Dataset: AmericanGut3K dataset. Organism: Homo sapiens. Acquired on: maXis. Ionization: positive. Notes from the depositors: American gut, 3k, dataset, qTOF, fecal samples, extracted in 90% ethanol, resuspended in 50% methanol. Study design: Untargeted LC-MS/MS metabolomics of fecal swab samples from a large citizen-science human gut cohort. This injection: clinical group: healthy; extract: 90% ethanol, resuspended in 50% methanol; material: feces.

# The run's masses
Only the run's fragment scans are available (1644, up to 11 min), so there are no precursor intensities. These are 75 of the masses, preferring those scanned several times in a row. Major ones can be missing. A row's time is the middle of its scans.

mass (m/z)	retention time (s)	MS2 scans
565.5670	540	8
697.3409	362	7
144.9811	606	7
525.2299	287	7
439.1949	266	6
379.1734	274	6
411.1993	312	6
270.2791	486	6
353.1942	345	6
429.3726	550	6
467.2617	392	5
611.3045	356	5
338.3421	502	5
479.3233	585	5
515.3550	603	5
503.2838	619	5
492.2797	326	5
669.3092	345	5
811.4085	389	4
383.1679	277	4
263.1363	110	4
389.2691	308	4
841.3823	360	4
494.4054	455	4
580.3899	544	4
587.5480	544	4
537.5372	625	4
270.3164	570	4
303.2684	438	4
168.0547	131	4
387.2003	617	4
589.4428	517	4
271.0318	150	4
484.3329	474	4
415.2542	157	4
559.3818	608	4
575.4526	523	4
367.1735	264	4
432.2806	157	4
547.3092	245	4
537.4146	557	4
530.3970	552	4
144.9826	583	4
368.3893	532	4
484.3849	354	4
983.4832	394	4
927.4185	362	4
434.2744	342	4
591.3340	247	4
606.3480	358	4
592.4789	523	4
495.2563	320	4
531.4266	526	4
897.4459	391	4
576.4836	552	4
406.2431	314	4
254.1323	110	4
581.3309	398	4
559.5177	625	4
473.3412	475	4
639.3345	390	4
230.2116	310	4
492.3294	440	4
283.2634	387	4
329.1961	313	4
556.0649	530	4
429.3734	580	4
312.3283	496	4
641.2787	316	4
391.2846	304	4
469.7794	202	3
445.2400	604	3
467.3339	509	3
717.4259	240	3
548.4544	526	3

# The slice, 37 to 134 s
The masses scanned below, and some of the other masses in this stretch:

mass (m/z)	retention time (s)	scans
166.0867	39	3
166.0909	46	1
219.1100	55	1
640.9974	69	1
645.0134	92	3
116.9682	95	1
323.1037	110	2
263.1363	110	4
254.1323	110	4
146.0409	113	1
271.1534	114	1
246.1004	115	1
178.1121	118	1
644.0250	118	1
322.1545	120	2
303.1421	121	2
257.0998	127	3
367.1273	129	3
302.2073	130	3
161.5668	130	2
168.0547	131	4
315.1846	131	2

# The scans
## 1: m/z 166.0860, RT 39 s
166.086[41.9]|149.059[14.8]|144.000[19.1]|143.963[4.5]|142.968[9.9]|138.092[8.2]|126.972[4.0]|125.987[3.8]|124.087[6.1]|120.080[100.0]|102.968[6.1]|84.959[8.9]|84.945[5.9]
Composition C9H12NO2+; not identified further. This scan alone may not settle the call. Confidence 0.93.
Assigned peaks: 166.086 precursor | 149.059 C9H9O2+ loss of NH3 | 138.092 C8H12NO+ loss of CO | 120.080 C8H10N+ loss of CH2O2

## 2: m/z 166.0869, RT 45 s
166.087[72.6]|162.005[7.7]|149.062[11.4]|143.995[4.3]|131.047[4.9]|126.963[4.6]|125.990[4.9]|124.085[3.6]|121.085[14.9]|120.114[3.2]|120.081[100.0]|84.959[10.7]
Likely Phenylalanine, NC(Cc1ccccc1)C(=O)O (C9H11NO2, [M+H]+). Confidence 0.84. Class: Carboxylic acids and derivatives. This scan alone may not settle the call.
Chance of each structure for C9H11NO2 [M+H]+: Phenylalanine, NC(Cc1ccccc1)C(=O)O: 0.84 | something else: 0.16
Assigned peaks: 166.087 precursor | 120.081 C8H10N+ phenylalanine immonium

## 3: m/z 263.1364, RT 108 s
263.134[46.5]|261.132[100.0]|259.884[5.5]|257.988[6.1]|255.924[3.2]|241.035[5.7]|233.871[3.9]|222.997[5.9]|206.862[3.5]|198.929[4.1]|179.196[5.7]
Best ion formula, uncertain: C12H20N2NaO3+. This ion alone may not settle the call.

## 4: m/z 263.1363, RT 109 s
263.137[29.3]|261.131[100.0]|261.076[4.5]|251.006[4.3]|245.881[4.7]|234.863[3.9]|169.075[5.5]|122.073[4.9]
Best ion formula, uncertain: C12H20N2NaO3+. This ion alone may not settle the call.

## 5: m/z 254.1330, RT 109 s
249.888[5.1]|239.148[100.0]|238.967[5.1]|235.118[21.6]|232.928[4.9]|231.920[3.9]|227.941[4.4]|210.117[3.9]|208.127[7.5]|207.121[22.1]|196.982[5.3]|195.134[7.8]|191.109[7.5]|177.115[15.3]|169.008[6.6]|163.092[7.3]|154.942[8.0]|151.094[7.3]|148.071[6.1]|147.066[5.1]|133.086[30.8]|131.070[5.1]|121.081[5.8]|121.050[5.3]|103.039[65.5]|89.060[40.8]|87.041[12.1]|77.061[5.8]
By mass alone: 103.039 C4H7O3+.

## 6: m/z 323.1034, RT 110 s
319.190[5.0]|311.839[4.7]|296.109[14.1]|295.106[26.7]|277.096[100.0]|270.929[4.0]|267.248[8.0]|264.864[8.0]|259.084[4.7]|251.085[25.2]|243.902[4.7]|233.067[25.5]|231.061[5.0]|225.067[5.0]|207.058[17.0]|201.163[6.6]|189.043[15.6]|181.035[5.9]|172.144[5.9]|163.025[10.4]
Likely formula C18H14N2O4 ([M+H]+, ion C18H15N2O4+). This scan alone may not settle the call. Confidence 0.77.
Assigned peaks: 295.106 C17H15N2O3+ loss of CO | 277.096 C17H13N2O2+ loss of CH2O2 | 233.067 C12H11NO4+•

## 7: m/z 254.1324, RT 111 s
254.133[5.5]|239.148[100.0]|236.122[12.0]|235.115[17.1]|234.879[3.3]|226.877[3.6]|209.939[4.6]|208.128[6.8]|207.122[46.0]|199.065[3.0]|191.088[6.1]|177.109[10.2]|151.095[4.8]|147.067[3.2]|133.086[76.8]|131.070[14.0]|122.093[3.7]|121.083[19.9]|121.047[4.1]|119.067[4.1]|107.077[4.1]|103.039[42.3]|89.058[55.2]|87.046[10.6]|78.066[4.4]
Mass differences fit H2O to 236.122.

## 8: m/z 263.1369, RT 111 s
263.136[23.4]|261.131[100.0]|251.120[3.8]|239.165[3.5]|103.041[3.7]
Best ion formula, uncertain: C12H20N2NaO3+. This ion alone may not settle the call.

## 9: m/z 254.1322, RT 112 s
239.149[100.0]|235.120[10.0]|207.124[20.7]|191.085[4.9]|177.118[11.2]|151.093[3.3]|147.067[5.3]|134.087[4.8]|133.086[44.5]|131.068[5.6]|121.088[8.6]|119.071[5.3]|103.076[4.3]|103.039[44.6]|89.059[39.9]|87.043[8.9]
By mass alone: 89.059 C4H9O2+, 87.043 C4H7O2+. Commonly read as 89.059 (polyethylene glycol unit), though other structures fit.

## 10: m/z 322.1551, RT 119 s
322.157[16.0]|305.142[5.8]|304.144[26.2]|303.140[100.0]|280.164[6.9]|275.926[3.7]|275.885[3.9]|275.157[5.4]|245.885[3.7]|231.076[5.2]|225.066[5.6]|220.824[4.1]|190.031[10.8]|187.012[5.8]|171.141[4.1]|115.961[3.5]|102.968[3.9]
Best ion formula, uncertain: C19H20N3O2+. This scan alone may not settle the call.

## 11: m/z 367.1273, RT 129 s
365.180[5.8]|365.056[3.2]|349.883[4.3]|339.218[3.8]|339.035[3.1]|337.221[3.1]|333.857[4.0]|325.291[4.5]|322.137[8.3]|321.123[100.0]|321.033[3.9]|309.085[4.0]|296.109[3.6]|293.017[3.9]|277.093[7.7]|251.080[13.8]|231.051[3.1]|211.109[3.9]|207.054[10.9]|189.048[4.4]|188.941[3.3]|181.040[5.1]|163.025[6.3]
Best ion formula, uncertain: C20H19N2O5+. This scan alone may not settle the call. Confidence 0.90.
Assigned peaks: 321.123 C19H17N2O3+ loss of CH2O2 | 309.085 C17H13N2O4+ loss of C3H6O | 251.080 C15H11N2O2+ | 207.054 C13H7N2O+

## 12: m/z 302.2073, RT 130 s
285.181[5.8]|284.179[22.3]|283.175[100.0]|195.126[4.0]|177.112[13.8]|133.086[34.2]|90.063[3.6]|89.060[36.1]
Probably not a sample metabolite as such: magnesium adduct ion, MgC16H31O2Na+. Confidence 0.53.

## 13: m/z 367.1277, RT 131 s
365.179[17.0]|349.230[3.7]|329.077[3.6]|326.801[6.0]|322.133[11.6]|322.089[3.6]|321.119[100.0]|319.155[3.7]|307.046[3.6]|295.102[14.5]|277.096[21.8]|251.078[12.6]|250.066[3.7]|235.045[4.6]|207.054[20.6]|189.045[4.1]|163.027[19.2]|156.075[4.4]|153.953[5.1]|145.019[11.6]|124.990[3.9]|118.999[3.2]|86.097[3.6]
Best ion formula, uncertain: C20H19N2O5+. This scan alone may not settle the call.

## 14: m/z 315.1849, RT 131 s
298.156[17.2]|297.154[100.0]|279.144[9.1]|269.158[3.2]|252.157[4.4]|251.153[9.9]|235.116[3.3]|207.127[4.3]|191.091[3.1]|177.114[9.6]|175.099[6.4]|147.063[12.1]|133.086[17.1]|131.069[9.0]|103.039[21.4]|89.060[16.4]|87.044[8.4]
Probably not a sample metabolite as such: magnesium adduct ion, MgC15H31O3S+. Confidence 0.50.

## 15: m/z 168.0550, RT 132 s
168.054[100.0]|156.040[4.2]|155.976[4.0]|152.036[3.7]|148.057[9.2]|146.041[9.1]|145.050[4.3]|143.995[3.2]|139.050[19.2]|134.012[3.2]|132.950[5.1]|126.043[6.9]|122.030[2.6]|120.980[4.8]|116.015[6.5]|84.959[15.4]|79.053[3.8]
By mass alone: 79.053 C6H7+.

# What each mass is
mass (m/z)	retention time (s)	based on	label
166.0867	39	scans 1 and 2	likely Phenylalanine, C9H11NO2 [M+H]+
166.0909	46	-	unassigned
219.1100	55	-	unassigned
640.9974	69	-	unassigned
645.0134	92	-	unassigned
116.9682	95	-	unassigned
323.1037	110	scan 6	probably C18H14N2O4 [M+H]+
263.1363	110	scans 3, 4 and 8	tentatively C12H20N2NaO3+
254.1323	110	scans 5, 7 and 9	unassigned
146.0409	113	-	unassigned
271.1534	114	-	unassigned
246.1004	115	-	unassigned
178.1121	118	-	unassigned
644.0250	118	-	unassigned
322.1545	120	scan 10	tentatively C19H20N3O2+
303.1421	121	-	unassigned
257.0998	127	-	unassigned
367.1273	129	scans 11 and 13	tentatively C20H19N2O5+
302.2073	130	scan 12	probably a magnesium adduct ion
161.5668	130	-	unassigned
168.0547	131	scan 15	unassigned
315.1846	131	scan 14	probably a magnesium adduct ion